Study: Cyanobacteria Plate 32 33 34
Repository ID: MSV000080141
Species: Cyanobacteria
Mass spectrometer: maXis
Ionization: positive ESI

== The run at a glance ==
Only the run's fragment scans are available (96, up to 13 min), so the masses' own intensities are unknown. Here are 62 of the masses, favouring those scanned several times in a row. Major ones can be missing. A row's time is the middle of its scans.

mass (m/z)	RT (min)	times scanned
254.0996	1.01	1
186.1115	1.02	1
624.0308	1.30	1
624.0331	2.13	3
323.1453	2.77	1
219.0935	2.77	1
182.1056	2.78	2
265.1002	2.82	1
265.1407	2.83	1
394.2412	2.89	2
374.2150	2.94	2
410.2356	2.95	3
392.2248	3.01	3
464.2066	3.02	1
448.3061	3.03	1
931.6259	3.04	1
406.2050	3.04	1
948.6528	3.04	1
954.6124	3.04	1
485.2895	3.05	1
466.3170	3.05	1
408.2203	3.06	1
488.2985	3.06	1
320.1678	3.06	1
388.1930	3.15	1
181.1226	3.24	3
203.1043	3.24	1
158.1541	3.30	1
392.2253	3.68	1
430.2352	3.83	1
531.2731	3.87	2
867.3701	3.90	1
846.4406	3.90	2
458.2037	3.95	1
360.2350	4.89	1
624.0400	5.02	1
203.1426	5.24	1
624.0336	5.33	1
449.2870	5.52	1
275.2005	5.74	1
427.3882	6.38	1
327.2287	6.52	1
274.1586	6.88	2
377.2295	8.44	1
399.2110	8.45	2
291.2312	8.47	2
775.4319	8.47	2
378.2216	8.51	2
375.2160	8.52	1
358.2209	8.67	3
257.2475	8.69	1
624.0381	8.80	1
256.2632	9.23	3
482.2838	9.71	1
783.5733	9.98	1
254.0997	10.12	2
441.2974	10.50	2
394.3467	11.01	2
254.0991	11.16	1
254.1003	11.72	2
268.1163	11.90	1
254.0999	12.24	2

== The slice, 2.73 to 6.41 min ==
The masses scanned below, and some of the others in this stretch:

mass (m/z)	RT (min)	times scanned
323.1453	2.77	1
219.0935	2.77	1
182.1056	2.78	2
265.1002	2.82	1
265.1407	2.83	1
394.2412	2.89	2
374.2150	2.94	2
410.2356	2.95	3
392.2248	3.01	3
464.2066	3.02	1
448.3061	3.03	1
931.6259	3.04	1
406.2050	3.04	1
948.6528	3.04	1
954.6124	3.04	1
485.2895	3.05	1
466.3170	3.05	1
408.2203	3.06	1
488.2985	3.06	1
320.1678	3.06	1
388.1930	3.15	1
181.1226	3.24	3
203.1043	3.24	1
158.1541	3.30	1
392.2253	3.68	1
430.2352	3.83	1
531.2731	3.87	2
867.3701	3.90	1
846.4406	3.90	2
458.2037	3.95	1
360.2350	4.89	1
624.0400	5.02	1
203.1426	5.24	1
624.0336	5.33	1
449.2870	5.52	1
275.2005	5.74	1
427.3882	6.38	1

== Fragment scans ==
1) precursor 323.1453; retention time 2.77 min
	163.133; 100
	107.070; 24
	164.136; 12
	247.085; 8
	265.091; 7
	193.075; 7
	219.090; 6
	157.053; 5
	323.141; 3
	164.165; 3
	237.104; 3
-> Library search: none. Formula: undetermined. Low-mass fragments fit 163.133 C8H19O3+, 107.070 C4H11O3+.

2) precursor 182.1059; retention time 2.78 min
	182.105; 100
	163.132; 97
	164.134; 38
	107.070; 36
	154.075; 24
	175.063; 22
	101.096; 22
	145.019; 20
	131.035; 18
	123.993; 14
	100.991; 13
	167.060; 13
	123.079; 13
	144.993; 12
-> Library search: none. Formula: undetermined. Mass differences fit C2H4 to 154.075.

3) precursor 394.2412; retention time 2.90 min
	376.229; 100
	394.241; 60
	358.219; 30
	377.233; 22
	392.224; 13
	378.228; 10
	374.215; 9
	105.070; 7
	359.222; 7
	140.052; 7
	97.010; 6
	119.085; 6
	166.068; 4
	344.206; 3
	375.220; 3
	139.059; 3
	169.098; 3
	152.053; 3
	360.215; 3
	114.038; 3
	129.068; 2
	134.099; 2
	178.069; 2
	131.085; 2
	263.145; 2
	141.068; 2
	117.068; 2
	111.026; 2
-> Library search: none. Candidate ion formulas, none certain: C22H36NO3S+ 0.76. Assuming C22H36NO3S+: assigned ions: 376.229 C22H34NO2S+, 358.219 C22H32NOS+, 140.052 C7H10NS+, 119.085 C9H11+, 105.070 C8H9+, 97.010 C5H5S+. Mass differences fit H2O to 376.229, 2 H2O to 358.219.

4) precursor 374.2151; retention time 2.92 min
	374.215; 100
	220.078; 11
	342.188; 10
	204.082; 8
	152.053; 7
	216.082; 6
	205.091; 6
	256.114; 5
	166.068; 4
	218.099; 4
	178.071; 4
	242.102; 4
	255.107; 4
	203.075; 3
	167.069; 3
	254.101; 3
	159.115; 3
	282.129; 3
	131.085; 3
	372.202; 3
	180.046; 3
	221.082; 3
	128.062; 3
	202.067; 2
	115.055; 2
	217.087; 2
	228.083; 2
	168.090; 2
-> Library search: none. Formula: undetermined. Mass differences fit CH4O to 342.188. Low-mass fragments fit 131.085 C10H11+, 115.055 C9H7+.

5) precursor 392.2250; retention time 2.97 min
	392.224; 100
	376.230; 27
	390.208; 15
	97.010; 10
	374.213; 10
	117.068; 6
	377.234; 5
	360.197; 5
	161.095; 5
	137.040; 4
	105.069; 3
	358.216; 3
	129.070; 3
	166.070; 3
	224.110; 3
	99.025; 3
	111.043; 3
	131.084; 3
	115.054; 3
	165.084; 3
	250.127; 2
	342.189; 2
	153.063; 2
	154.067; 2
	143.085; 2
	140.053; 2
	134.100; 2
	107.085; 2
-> Tentative composition C22H34NO3S+.

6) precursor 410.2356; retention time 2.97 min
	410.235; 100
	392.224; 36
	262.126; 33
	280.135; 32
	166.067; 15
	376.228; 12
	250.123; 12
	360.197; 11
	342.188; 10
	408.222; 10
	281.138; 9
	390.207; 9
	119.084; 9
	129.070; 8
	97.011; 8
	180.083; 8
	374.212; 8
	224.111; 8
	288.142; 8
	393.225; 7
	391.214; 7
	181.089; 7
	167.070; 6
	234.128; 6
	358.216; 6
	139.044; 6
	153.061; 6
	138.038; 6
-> Tentative composition C22H36NO4S+. This scan alone may not settle the call.
Fragment ions:
410.235 = precursor
392.224 = C22H34NO3S+ loss of H2O
374.212 = C22H32NO2S+ loss of 2 H2O
360.197 = C21H30NO2S+
342.188 = C21H28NOS+
280.135 = C15H22NO2S+
262.126 = C15H20NOS+
224.111 = C12H18NOS+
181.089 = C7H17O3S+
153.061 = C8H11NS+•
138.038 = C7H8NS+
129.070 = C10H9+
119.084 = C9H11+
97.011 = C5H5S+

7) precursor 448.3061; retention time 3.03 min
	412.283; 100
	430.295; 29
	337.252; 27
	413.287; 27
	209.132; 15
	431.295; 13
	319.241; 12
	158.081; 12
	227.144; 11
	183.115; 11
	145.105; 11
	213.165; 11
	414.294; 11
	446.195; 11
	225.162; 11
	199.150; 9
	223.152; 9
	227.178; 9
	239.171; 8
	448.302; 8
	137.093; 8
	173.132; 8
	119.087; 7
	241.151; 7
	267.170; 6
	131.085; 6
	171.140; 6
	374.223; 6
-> Tentatively glycocholic acid, CC(CCC(=O)NCC(=O)O)C1CCC2C3C(O)CC4CC(O)CCC4(C)C3CC(O)C12C (C26H43NO6, [M+H-H2O]+).
Fragment ions:
448.302 = precursor
430.295 = C26H40NO4+ loss of H2O
412.283 = C26H38NO3+ loss of 2 H2O
337.252 = C24H33O+
319.241 = C24H31+
227.178 = C17H23+
227.144 = C16H19O+
213.165 = C16H21+
209.132 = C16H17+
173.132 = C13H17+
158.081 = C7H12NO3+
131.085 = C10H11+
Possible structures (probability):
glycocholic acid, CC(CCC(=O)NCC(=O)O)C1CCC2C3C(O)CC4CC(O)CCC4(C)C3CC(O)C12C as [M+H-H2O]+ 0.61
7-oxo-glycolithocholate, CC(CCC(=O)NCC(=O)O)C1CCC2C3C(=O)CC4CC(O)CCC4(C)C3CCC12C as [M+H]+ 0.07
something else 0.32

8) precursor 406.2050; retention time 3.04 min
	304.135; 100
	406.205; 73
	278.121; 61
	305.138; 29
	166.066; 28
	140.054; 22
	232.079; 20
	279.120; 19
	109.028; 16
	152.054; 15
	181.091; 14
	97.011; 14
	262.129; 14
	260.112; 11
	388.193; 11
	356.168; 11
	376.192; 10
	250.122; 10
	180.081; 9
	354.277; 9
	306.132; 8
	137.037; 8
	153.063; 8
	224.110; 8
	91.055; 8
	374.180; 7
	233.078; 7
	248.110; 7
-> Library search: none. Formula: undetermined. Mass differences fit H2O to 388.193. Low-mass fragments fit 166.066 C12H8N+, 91.055 C7H7+.

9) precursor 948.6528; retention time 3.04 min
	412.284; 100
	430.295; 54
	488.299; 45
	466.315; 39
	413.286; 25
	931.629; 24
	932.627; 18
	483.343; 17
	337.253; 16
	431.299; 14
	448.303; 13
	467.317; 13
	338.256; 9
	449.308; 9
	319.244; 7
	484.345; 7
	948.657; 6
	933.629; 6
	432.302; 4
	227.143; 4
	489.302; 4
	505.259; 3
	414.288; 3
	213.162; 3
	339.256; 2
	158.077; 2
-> Elutes with scan 7, and together they fit one molecule, C26H43NO6, as [M+H-H2O]+ there and [2M+NH4]+ here. [2M+NH4]+ of C26H43NO6; a weak lead is glycocholic acid, CC(CCC(=O)NCC(=O)O)C1CCC2C3C(O)CC4CC(O)CCC4(C)C3CC(O)C12C or something close to it. Another ion of the same compound would help confirm this.
Fragment ions:
948.657 = precursor
932.627 = C52H88N2O12+•
931.629 = C52H87N2O12+ loss of NH3
483.343 = C26H47N2O6+
430.295 = C26H40NO4+
412.284 = C26H38NO3+
337.253 = C24H33O+
319.244 = C24H31+

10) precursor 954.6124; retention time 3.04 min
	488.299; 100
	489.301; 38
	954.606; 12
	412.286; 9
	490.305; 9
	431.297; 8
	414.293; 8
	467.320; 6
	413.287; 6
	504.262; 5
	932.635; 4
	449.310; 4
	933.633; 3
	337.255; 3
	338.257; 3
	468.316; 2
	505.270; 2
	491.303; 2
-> Tentative composition C52H86N2NaO12+. The selected precursor is its M+1 isotope peak.

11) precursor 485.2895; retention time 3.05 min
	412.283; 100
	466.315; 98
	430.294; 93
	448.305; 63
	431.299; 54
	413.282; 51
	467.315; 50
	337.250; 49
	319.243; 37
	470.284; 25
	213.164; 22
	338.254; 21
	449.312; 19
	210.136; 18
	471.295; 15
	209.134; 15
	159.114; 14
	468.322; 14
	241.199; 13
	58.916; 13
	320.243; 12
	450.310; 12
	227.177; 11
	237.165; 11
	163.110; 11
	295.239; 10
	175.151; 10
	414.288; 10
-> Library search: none. Formula: undetermined. Mass differences fit HCl to 449.312.

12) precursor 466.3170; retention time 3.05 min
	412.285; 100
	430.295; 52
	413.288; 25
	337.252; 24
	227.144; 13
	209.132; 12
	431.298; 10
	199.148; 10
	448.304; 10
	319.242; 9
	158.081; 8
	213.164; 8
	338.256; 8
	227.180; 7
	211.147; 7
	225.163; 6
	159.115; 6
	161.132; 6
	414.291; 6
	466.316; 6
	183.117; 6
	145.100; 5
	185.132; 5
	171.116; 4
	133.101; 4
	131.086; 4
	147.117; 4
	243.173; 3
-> Elutes with scan 7, and the two masses fit one molecule, C26H43NO6, as [M+H-H2O]+ there and [M+H]+ here. glycocholic acid, C26H43NO6, [M+H]+, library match (level 2). SMILES CC(CCC(=O)NCC(=O)O)C1CCC2C3C(O)CC4CC(O)CCC4(C)C3CC(O)C12C A positional isomer or stereoisomer could give the same spectrum.
Fragment ions:
466.316 = precursor
448.304 = C26H42NO5+ loss of H2O
430.295 = C26H40NO4+ loss of 2 H2O
412.285 = C26H38NO3+ loss of 3 H2O
337.252 = C24H33O+
319.242 = C24H31+
243.173 = C17H23O+
227.180 = C17H23+
227.144 = C16H19O+
225.163 = C17H21+
213.164 = C16H21+
211.147 = C16H19+
209.132 = C16H17+
199.148 = C15H19+
185.132 = C14H17+
183.117 = C14H15+
171.116 = C13H15+
158.081 = C7H12NO3+

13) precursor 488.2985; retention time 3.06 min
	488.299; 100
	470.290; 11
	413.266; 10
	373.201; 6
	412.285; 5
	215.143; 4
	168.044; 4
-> Comes out with scan 12, and the two masses fit one molecule, C26H43NO6, as [M+H]+ there and [M+Na]+ here. That would make the ion C26H43NNaO6+.
Fragment ions:
488.299 = precursor
470.290 = C26H41NNaO5+ loss of H2O
413.266 = C24H38NaO4+ loss of C2H5NO2
412.285 = C26H38NO3+
215.143 = C15H19O+
168.044 = C11H6NO+
Possible structures for C26H43NO6 [M+Na]+ (probability):
CC(CCC(=O)NCC(=O)O)C1CCC2C3CC(O)C4CC(O)CCC4(C)C3CC(O)C12C 0.10
CC(CCC(=O)NCC(=O)O)C1CCC2C3(O)CCC4CC(O)CCC4(C)C3CC(O)C12C 0.05
glycohyocholic acid, CC(CCC(=O)NCC(=O)O)C1CCC2C3C(O)C(O)C4CC(O)CCC4(C)C3CCC12C 0.05
something else 0.80

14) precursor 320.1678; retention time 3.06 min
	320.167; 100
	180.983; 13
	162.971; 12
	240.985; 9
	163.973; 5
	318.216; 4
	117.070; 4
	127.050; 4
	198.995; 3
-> Tentative composition C18H26NO2S+. This scan alone may not settle the call.

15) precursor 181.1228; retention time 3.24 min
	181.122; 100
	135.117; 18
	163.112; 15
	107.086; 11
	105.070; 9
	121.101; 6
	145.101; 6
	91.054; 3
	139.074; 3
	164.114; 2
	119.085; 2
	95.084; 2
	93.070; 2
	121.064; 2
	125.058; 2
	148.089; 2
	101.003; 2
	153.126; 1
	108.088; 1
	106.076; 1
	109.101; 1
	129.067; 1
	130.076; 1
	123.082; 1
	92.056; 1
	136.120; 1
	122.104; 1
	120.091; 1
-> Likely Dihydroactinidiolide, CC1(C)CCCC2(C)OC(=O)C=C12 (C11H16O2, [M+H]+).
Fragment ions:
181.122 = precursor
163.112 = C11H15O+ loss of H2O
153.126 = C10H17O+ loss of CO
145.101 = C11H13+ loss of 2 H2O
139.074 = C8H11O2+ loss of C3H6
135.117 = C10H15+ loss of CH2O2
121.101 = C9H13+ loss of C2H4O2
121.064 = C8H9O+ loss of C3H8O
119.085 = C9H11+ loss of C2H6O2
109.101 = C8H13+ loss of C3H4O2
107.086 = C8H11+ loss of C3H6O2
105.070 = C8H9+ loss of C3H8O2
95.084 = C7H11+ loss of C4H6O2
93.070 = C7H9+ loss of C4H8O2
91.054 = C7H7+ loss of C4H10O2
Possible structures for C11H16O2 [M+H]+ (probability):
Dihydroactinidiolide, CC1(C)CCCC2(C)OC(=O)C=C12 0.74
3,6,6-trimethyl-4,5,7,7a-tetrahydro-1-benzofuran-2-one, CC1=C2CCC(C)(C)CC2OC1=O 0.06
3,4-dimethyl-1-oxaspiro[4.5]dec-3-en-2-one, CC1=C(C)C2(CCCCC2)OC1=O 0.05
something else 0.15

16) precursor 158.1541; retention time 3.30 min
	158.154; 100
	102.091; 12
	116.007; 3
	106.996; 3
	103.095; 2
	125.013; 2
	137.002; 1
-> Tentative composition C9H20NO+. This scan alone may not settle the call.
Fragment ions:
158.154 = precursor
102.091 = C5H12NO+ loss of C4H8

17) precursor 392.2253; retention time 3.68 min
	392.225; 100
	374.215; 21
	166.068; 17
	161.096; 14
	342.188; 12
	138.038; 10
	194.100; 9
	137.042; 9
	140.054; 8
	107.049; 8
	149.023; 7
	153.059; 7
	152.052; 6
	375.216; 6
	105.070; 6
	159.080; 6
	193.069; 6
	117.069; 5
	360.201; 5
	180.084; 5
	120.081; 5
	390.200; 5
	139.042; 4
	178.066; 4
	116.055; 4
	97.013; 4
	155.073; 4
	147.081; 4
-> Tentative composition C22H34NO3S+.
Fragment ions:
392.225 = precursor
374.215 = C22H32NO2S+ loss of H2O
360.201 = C21H30NO2S+ loss of CH4O
342.188 = C21H28NOS+
194.100 = C11H16NS+
193.069 = C11H13OS+
180.084 = C10H14NS+
166.068 = C9H12NS+
161.096 = C11H13O+
159.080 = C11H11O+
155.073 = C11H9N+•
153.059 = C5H13O3S+
152.052 = C8H10NS+
149.023 = C8H5O3+
147.081 = C10H11O+
140.054 = C7H10NS+
138.038 = C7H8NS+
137.042 = C8H9S+
120.081 = C8H10N+
107.049 = C7H7O+
105.070 = C8H9+

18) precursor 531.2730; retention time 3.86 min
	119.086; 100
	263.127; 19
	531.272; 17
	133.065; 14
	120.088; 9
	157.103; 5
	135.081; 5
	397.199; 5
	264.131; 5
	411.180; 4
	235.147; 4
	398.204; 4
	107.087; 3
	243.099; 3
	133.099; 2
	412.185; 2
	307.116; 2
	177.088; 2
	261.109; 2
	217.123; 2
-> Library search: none. Formula: undetermined. Low-mass fragments fit 135.081 C9H11O+, 119.086 C9H11+.

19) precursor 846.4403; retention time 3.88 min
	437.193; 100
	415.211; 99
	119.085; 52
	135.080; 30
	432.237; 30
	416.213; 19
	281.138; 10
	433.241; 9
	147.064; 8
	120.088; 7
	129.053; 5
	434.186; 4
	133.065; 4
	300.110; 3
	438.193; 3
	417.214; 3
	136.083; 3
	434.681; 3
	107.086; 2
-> Tentative composition C48H64NO12+. Another ion of the same compound would help confirm this.
Fragment ions:
432.237 = C24H34NO6+
415.211 = C24H31O6+
281.138 = C15H21O5+
147.064 = C6H11O4+
135.080 = C9H11O+
119.085 = C9H11+

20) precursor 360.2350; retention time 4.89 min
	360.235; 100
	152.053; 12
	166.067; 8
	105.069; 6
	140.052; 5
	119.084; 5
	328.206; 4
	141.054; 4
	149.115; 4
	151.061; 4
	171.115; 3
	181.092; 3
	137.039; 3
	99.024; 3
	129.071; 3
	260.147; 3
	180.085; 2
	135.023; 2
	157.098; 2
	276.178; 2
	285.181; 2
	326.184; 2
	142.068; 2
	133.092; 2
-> Tentative composition C22H34NOS+. This scan alone may not settle the call.

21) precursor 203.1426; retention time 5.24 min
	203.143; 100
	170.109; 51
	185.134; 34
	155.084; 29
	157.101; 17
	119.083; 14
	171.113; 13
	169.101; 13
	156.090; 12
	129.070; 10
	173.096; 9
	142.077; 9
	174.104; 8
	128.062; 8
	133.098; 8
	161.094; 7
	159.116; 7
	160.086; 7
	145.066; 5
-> Likely formula C14H18O ([M+H]+, ion C14H19O+).
Fragment ions:
203.143 = precursor
174.104 = C12H14O+•
173.096 = C12H13O+ loss of C2H6
170.109 = C13H14+•
169.101 = C13H13+
159.116 = C12H15+ loss of C2H4O
157.101 = C12H13+ loss of C2H6O
142.077 = C11H10+•
129.070 = C10H9+ loss of C4H10O
128.062 = C10H8+•

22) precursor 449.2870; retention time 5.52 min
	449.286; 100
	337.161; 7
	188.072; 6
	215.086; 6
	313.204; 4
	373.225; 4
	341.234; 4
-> Composition C24H42NaO6+; not identified further. Another ion of the same compound would help confirm this.

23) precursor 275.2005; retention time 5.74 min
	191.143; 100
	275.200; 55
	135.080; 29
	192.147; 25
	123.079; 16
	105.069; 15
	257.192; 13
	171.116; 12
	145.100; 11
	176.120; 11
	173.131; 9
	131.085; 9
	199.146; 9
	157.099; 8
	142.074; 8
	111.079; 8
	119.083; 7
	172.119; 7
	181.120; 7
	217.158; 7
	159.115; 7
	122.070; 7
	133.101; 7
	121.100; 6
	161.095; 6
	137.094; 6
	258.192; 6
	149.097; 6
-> Composition C18H27O2+; not identified further. This scan alone may not settle the call.
Fragment ions:
275.200 = precursor
217.158 = C15H21O+ loss of C3H6O
191.143 = C13H19O+ loss of C5H8O
176.120 = C12H16O+•
171.116 = C13H15+
149.097 = C10H13O+
135.080 = C9H11O+
133.101 = C10H13+
131.085 = C10H11+
105.069 = C8H9+
Possible structures for C18H26O2 [M+H]+ (probability):
CC(=O)C=CC=C(C)C=CC12OC1(C)CCCC2(C)C 0.32
CC(=O)CCC=C(C)C=CC1=C(C)C(=O)CCC1(C)C 0.15
CC(=O)CCC=C(C)C=CC1C(C)=CC(=O)CC1(C)C 0.04
CC(=O)C=CC1(C)C(C)CCC2(C)C(C)=CC(=O)CC21 0.04
something else 0.45

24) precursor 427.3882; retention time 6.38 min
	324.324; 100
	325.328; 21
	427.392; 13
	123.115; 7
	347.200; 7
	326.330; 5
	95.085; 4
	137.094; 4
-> [M+H]+ of C25H50N2O3; a weak lead is carboxymethyl-dimethyl-[3-(octadecanoylamino)propyl]azanium, CCCCCCCCCCCCCCCCCC(=O)NCCC[N+](C)(C)CC(=O)[O-] or something close to it.
Fragment ions:
427.392 = precursor
324.324 = C21H42NO+
95.085 = C7H11+

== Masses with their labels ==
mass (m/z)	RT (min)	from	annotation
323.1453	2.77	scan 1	unlabelled
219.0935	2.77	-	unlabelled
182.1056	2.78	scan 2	unlabelled
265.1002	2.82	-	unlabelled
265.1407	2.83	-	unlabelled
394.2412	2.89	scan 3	unlabelled
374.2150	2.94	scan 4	unlabelled
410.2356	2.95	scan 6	tentatively C22H36NO4S+
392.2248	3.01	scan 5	tentatively C22H34NO3S+
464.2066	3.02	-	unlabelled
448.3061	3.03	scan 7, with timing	probably [M+H-H2O]+ of the molecule that gives 466.3170 (putatively glycocholic acid)
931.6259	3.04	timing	probably [2M+H]+ of the molecule that gives 466.3170 (putatively glycocholic acid)
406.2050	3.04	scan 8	unlabelled
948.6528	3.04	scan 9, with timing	probably [2M+NH4]+ of the molecule that gives 466.3170 (putatively glycocholic acid)
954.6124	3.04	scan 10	perhaps an isotope peak of C52H86N2NaO12+
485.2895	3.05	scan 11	unlabelled
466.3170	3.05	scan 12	putatively glycocholic acid, C26H43NO6 [M+H]+
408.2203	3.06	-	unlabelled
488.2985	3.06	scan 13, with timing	probably [M+Na]+ of the molecule that gives 466.3170 (putatively glycocholic acid)
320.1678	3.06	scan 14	tentatively C18H26NO2S+
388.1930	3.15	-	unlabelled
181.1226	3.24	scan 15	likely Dihydroactinidiolide, C11H16O2 [M+H]+
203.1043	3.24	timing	probably [M+Na]+ of the molecule that gives 181.1226 (likely Dihydroactinidiolide)
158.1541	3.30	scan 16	tentatively C9H20NO+
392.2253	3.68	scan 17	tentatively C22H34NO3S+
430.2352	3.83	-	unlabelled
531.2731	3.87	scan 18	unlabelled
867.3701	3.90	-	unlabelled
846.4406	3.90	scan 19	tentatively C48H64NO12+
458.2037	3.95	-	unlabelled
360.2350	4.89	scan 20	tentatively C22H34NOS+
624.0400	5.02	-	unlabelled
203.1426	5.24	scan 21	probably C14H18O [M+H]+
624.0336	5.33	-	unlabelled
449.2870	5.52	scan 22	probably C24H42NaO6+
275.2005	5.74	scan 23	probably C18H27O2+
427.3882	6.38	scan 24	tentatively carboxymethyl-dimethyl-[3-(octadecanoylamino)propyl]azanium or an isomer, C25H50N2O3 [M+H]+, usually a lab contaminant

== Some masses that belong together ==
- At 3.05 min, 5 masses probably come from one molecule, putatively glycocholic acid (C26H43NO6): 466.3170 [M+H]+, 488.2985 [M+Na]+, 448.3061 [M+H-H2O]+, 931.6259 [2M+H]+ and 948.6528 [2M+NH4]+.
- At 3.24 min, 2 masses probably come from one molecule, likely Dihydroactinidiolide (C11H16O2): 181.1226 [M+H]+ and 203.1043 [M+Na]+.